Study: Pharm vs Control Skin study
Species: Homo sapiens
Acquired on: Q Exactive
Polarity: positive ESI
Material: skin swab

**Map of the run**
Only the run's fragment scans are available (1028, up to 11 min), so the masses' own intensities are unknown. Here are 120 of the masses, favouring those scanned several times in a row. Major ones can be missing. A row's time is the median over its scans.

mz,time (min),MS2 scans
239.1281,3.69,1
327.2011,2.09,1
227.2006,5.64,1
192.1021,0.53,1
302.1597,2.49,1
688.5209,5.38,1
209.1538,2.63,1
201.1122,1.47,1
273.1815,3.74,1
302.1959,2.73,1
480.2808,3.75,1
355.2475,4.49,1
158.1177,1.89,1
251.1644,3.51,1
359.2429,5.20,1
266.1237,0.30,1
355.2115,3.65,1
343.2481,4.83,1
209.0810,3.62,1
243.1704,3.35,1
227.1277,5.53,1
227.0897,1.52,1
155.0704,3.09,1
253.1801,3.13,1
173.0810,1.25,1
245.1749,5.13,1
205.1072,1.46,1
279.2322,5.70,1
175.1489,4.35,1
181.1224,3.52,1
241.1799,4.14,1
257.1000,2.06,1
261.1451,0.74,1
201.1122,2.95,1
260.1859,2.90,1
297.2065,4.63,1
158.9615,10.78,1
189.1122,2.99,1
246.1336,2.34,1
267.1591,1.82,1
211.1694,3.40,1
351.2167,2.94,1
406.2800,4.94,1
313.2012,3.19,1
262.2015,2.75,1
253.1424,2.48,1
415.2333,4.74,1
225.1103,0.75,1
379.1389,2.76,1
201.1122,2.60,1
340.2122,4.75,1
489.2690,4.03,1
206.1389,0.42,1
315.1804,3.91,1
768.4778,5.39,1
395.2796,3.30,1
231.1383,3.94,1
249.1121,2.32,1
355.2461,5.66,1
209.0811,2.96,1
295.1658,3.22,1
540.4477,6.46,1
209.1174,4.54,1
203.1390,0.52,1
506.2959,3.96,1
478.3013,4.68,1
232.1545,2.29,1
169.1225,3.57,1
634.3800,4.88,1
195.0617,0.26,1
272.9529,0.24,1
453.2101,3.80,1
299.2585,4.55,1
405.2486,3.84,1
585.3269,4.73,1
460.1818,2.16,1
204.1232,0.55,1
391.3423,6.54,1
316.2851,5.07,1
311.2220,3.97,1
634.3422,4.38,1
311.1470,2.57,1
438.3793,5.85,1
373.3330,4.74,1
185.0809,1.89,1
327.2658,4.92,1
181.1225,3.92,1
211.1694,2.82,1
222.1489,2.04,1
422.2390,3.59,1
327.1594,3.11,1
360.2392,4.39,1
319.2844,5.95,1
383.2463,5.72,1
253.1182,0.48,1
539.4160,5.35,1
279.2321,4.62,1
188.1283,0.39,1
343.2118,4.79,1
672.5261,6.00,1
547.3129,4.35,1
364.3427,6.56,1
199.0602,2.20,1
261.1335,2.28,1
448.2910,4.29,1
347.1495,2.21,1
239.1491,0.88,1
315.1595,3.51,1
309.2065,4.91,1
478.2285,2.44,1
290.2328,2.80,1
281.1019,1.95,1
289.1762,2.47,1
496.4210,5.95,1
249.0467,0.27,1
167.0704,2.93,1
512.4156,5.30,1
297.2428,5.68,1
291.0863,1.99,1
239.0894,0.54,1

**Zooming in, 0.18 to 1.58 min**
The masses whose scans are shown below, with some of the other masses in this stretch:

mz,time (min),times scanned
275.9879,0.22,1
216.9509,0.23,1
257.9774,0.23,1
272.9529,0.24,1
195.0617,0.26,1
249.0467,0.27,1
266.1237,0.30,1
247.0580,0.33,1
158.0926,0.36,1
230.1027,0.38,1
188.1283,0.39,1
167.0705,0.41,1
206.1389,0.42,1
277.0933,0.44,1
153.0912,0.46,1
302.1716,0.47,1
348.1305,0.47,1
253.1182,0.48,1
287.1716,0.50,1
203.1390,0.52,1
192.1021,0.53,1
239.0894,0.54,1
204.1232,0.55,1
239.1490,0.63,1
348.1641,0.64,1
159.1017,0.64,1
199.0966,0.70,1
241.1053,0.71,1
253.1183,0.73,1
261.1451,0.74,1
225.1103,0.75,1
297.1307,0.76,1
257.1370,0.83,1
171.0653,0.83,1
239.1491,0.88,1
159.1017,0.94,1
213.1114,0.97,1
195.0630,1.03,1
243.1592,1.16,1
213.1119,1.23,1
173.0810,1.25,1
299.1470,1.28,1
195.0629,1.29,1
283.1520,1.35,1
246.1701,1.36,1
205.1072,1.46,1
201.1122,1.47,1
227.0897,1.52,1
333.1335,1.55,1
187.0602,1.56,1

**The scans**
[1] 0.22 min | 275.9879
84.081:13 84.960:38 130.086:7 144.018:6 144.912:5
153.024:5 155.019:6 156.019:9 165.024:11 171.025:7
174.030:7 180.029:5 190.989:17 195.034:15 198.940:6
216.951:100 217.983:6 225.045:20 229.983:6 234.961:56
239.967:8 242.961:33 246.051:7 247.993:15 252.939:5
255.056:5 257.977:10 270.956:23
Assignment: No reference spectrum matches. No confident formula. Neutral losses: CO to 247.993.

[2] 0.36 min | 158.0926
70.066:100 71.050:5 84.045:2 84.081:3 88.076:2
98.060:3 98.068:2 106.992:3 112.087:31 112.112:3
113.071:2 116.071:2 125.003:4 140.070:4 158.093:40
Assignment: Likely formula C6H11N3O2 ([M+H]+, ion C6H12N3O2+). Confidence 0.95. Likely class: Carboxylic acids and derivatives.
Peak assignments:
158.093: precursor
112.087: C5H10N3+
71.050: C4H7O+
70.066: C4H8N+
Candidates for C6H11N3O2 [M+H]+, with the chance of each:
0.30 2-amino-5-(cyanoamino)pentanoic acid, N#CNCCCC(N)C(=O)O
0.23 NC1=NCCCC(C(=O)O)N1
0.04 2-amino-2-(propyliminomethylimino)acetic acid, CCCN=CN=C(N)C(=O)O
0.43 other

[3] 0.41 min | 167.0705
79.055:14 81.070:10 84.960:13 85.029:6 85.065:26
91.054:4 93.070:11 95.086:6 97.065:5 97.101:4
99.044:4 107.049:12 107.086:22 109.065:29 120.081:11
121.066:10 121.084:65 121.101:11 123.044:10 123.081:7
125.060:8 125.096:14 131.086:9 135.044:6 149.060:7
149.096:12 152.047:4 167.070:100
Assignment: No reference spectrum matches. No confident formula. Neutral losses: CH2O2 to 121.066, C2H4O2 to 107.049, C2H2O3 to 93.070, C3H2O3 to 81.070. Small ions: 125.060 C7H9O2+, 123.044 C7H7O2+, 109.065 C7H9O+, 107.086 C8H11+, 107.049 C7H7O+, 99.044 C5H7O2+, 97.065 C6H9O+, 95.086 C7H11+, 93.070 C7H9+, 91.054 C7H7+, 85.065 C5H9O+, 85.029 C4H5O2+, 81.070 C6H9+, 79.055 C6H7+.

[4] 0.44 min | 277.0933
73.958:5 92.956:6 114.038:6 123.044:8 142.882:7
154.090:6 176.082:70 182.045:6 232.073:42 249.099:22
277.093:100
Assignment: The ion is C12H13N4O4+. Confidence 1.00.
Peak assignments:
277.093: precursor
249.099: C11H13N4O3+
232.073: C11H10N3O3+
182.045: C8H8NO4+
176.082: C9H10N3O+
123.044: C7H7O2+

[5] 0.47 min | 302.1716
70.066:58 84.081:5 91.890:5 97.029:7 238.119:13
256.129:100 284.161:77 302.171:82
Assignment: Ion formula probably C13H24N3O5+. Another ion of the same compound would help confirm this. Confidence 0.57.
Peak assignments:
302.171: precursor
284.161: C13H22N3O4+
256.129: C11H18N3O4+
238.119: C11H16N3O3+
97.029: C5H5O2+
84.081: C5H10N+
70.066: C4H8N+

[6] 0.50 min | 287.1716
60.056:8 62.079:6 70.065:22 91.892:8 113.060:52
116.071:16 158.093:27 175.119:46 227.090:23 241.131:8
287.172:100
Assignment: Likely formula C12H22N4O4 ([M+H]+, ion C12H23N4O4+). Confidence 0.98. Likely class: Carboxylic acids and derivatives.
Peak assignments:
287.172: precursor
241.131: C10H17N4O3+
227.090: C9H13N3O4+•
175.119: C6H15N4O2+
158.093: C6H12N3O2+
116.071: C5H10NO2+
113.060: C6H9O2+
70.065: C4H8N+
Candidates for C12H22N4O4 [M+H]+, with the chance of each:
0.12 CC(=O)CCCC(=O)NC(CCCNC(=N)N)C(=O)O (in silico)
0.05 CC(=CC(=O)NC(CCCNC(=N)N)C(=O)O)CCO (in silico)
0.83 other

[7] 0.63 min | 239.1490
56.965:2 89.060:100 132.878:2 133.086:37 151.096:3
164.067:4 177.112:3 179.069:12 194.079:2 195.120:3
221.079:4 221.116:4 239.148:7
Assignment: Likely pentaethylene glycol, OCCOCCOCCOCCOCCO (C10H22O6, [M+H]+). Confidence 0.88. Likely class: Organooxygen compounds.
Peak assignments:
239.148: precursor
133.086: C6H13O3+
89.060: C4H9O2+
Candidates for C10H22O6 [M+H]+, with the chance of each:
0.88 pentaethylene glycol, OCCOCCOCCOCCOCCO
0.12 other

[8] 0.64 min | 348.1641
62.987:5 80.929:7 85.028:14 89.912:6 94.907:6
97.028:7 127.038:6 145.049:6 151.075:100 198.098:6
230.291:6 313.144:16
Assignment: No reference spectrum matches. No confident formula. Small ions: 97.028 C5H5O2+, 85.028 C4H5O2+.

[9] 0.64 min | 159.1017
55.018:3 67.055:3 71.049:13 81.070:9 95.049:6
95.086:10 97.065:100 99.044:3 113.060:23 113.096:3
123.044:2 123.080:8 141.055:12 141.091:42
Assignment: Likely formula C8H14O3 ([M+H]+, ion C8H15O3+). A better scan would help confirm this. Confidence 0.81.
Peak assignments:
141.091: C8H13O2+
113.060: C6H9O2+
97.065: C6H9O+
95.086: C7H11+
95.049: C6H7O+
81.070: C6H9+
71.049: C4H7O+
Candidates for C8H14O3 [M+H]+, with the chance of each:
0.09 7-keto-n-caprylic acid, CC(=O)CCCCCC(=O)O
0.06 3-(oxan-3-yl)propanoic acid, O=C(O)CCC1CCCOC1
0.04 2-(2,5-dimethyloxolan-3-yl)acetic acid, CC1CC(CC(=O)O)C(C)O1
0.81 other

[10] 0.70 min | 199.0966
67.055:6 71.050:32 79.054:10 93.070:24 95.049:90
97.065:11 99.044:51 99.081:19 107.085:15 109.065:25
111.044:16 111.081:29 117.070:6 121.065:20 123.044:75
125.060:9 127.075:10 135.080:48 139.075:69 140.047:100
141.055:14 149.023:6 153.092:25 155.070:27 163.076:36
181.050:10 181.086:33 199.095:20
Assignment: Likely formula C10H14O4 ([M+H]+, ion C10H15O4+). A better scan would help confirm this. Confidence 0.81.
Peak assignments:
199.095: precursor
181.086: C10H13O3+
163.076: C10H11O2+
155.070: C8H11O3+
153.092: C9H13O2+
141.055: C7H9O3+
140.047: C7H8O3+•
139.075: C8H11O2+
135.080: C9H11O+
127.075: C7H11O2+
125.060: C7H9O2+
123.044: C7H7O2+
121.065: C8H9O+
117.070: C9H9+
111.081: C7H11O+
111.044: C6H7O2+
109.065: C7H9O+
107.085: C8H11+
99.081: C6H11O+
99.044: C5H7O2+
97.065: C6H9O+
95.049: C6H7O+
93.070: C7H9+
79.054: C6H7+
71.050: C4H7O+
67.055: C5H7+

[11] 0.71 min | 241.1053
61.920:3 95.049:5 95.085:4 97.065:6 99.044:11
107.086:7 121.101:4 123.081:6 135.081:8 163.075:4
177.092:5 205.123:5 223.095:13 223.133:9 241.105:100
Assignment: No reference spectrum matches. No confident formula. Neutral losses: H2O to 223.095. Small ions: 135.081 C9H11O+, 121.101 C9H13+, 107.086 C8H11+, 99.044 C5H7O2+, 97.065 C6H9O+, 95.085 C7H11+, 95.049 C6H7O+.

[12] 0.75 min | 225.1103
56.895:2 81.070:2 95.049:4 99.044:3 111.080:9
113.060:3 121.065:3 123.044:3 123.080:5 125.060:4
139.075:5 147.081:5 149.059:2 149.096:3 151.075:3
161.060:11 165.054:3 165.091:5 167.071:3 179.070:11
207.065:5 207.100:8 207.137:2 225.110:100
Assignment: Ion formula probably C10H18NaO4+. Possibly formed in the source. Confidence 0.51.
Peak assignments:
225.110: precursor
207.100: C10H16NaO3+
165.091: C10H13O2+
151.075: C9H11O2+
149.096: C10H13O+
147.081: C10H11O+
139.075: C8H11O2+
125.060: C7H9O2+
123.044: C7H7O2+
121.065: C8H9O+
113.060: C6H9O2+
111.080: C7H11O+
99.044: C5H7O2+
95.049: C6H7O+
81.070: C6H9+

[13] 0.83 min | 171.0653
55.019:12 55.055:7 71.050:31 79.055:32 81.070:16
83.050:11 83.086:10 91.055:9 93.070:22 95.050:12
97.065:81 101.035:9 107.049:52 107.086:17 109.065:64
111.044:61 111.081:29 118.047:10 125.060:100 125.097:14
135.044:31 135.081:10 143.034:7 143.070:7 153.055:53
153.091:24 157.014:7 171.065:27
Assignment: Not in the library, but it fragments like Hydroxyphenyllactic acid (O=C(O)C(O)Cc1ccc(O)cc1) offset by -12.0000 = -C. (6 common, 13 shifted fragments) That gives C8H10O4 ([M+H]+). The scaffold is a hypothesis.
Peak assignments:
171.065: precursor
153.055: C8H9O3+
135.044: C8H7O2+
125.060: C7H9O2+
111.044: C6H7O2+
109.065: C7H9O+
107.049: C7H7O+
97.065: C6H9O+
95.050: C6H7O+
93.070: C7H9+
91.055: C7H7+
83.086: C6H11+
83.050: C5H7O+
81.070: C6H9+
79.055: C6H7+
71.050: C4H7O+
55.055: C4H7+

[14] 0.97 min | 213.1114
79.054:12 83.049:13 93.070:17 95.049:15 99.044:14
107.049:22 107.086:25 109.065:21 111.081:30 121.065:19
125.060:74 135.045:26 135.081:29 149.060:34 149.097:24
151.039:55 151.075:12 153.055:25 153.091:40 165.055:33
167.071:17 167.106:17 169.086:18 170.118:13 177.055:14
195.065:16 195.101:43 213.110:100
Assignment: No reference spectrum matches. No confident formula. Neutral losses: H2O to 195.101, CH2O2 to 167.106, C2H6O to 167.071, C2H4O2 to 153.091. Small ions: 169.086 C9H13O3+, 167.071 C9H11O3+, 153.055 C8H9O3+, 151.075 C9H11O2+, 149.097 C10H13O+, 135.081 C9H11O+, 125.060 C7H9O2+, 121.065 C8H9O+, 111.081 C7H11O+, 109.065 C7H9O+, 107.086 C8H11+, 107.049 C7H7O+, 99.044 C5H7O2+, 95.049 C6H7O+, 93.070 C7H9+, 83.049 C5H7O+, 79.054 C6H7+.

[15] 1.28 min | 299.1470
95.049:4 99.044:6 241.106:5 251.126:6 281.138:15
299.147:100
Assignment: The ion is C13H24NaO6+. A better scan would help confirm this. Confidence 0.94.
Peak assignments:
299.147: precursor
251.126: C12H20NaO4+
241.106: C10H18NaO5+
99.044: C5H7O2+
95.049: C6H7O+

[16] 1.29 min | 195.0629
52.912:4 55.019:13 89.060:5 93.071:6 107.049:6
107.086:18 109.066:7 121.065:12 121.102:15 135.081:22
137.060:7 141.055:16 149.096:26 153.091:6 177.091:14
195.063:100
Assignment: Ion formula probably C8H12NaO4+. Confidence 0.51.
Peak assignments:
195.063: precursor
141.055: C7H9O3+
137.060: C8H9O2+
121.065: C8H9O+
109.066: C7H9O+
107.049: C7H7O+
93.071: C7H9+
89.060: C4H9O2+
55.019: C3H3O+

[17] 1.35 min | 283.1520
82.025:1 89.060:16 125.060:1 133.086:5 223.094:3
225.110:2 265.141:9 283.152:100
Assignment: Likely formula C13H24O5 ([M+Na]+, ion C13H24NaO5+). Confidence 0.72.
Peak assignments:
283.152: precursor
265.141: C13H22NaO4+
225.110: C10H18NaO4+
223.094: C10H16NaO4+
133.086: C6H13O3+
125.060: C7H9O2+
89.060: C4H9O2+

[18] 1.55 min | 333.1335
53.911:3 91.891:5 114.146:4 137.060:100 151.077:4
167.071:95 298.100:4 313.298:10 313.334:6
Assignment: The ion is C18H21O6+. Confidence 1.00.
Peak assignments:
167.071: C9H11O3+
137.060: C8H9O2+

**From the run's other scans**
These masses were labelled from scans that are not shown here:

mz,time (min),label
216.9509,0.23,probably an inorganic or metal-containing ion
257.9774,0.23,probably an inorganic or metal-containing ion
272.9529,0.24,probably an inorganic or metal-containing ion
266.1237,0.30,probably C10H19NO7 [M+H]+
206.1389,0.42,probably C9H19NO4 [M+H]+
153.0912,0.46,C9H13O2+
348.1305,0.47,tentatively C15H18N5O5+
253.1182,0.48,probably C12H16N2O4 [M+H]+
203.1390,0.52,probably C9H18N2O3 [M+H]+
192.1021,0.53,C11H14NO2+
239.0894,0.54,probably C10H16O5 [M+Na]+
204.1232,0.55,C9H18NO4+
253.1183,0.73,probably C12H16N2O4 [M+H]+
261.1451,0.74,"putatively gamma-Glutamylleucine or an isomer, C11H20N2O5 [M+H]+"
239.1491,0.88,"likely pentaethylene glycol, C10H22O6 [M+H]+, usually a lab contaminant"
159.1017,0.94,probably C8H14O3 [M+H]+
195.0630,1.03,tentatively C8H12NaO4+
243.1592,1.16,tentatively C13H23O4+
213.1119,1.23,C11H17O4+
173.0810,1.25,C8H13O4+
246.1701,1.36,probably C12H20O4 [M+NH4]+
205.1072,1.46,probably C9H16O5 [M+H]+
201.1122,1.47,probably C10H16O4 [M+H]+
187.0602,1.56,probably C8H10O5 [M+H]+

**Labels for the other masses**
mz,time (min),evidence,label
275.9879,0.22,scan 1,unassigned
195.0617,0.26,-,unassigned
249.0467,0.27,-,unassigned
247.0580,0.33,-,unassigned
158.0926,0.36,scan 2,probably C6H11N3O2 [M+H]+
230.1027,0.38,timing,probably [M+H-2H2O]+ of the molecule that gives 266.1237 (C10H19NO7)
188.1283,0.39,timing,probably [M+H-H2O]+ of the molecule that gives 206.1389 (C9H19NO4)
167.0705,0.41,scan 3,unassigned
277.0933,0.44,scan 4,C12H13N4O4+
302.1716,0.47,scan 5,tentatively C13H24N3O5+
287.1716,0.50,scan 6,probably C12H22N4O4 [M+H]+
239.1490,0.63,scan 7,"likely pentaethylene glycol, C10H22O6 [M+H]+, usually a lab contaminant"
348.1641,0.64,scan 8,unassigned
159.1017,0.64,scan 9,probably C8H14O3 [M+H]+
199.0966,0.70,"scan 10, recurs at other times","probably C10H14O4 [M+H]+ (perhaps background, or a peak's tail)"
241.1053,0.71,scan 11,unassigned
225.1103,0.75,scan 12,tentatively C10H18NaO4+
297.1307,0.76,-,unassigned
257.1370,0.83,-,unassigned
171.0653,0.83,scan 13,probably C8H10O4 [M+H]+
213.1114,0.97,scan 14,unassigned
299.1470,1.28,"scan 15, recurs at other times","probably C13H24NaO6+ (perhaps background, or a peak's tail)"
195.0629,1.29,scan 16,tentatively C8H12NaO4+
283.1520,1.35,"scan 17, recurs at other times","probably C13H24O5 [M+Na]+ (perhaps background, or a peak's tail)"
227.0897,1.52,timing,probably [M+Na]+ of the molecule that gives 205.1072 (C9H16O5)
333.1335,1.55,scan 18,C18H21O6+

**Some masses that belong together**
- At 0.30 min, 2 masses probably come from one molecule, C10H19NO7: 266.1237 [M+H]+ and 230.1027 [M+H-2H2O]+.
- At 0.42 min, 2 masses probably come from one molecule, C9H19NO4: 206.1389 [M+H]+ and 188.1283 [M+H-H2O]+.
- At 1.46 min, 2 masses probably come from one molecule, C9H16O5: 205.1072 [M+H]+ and 227.0897 [M+Na]+.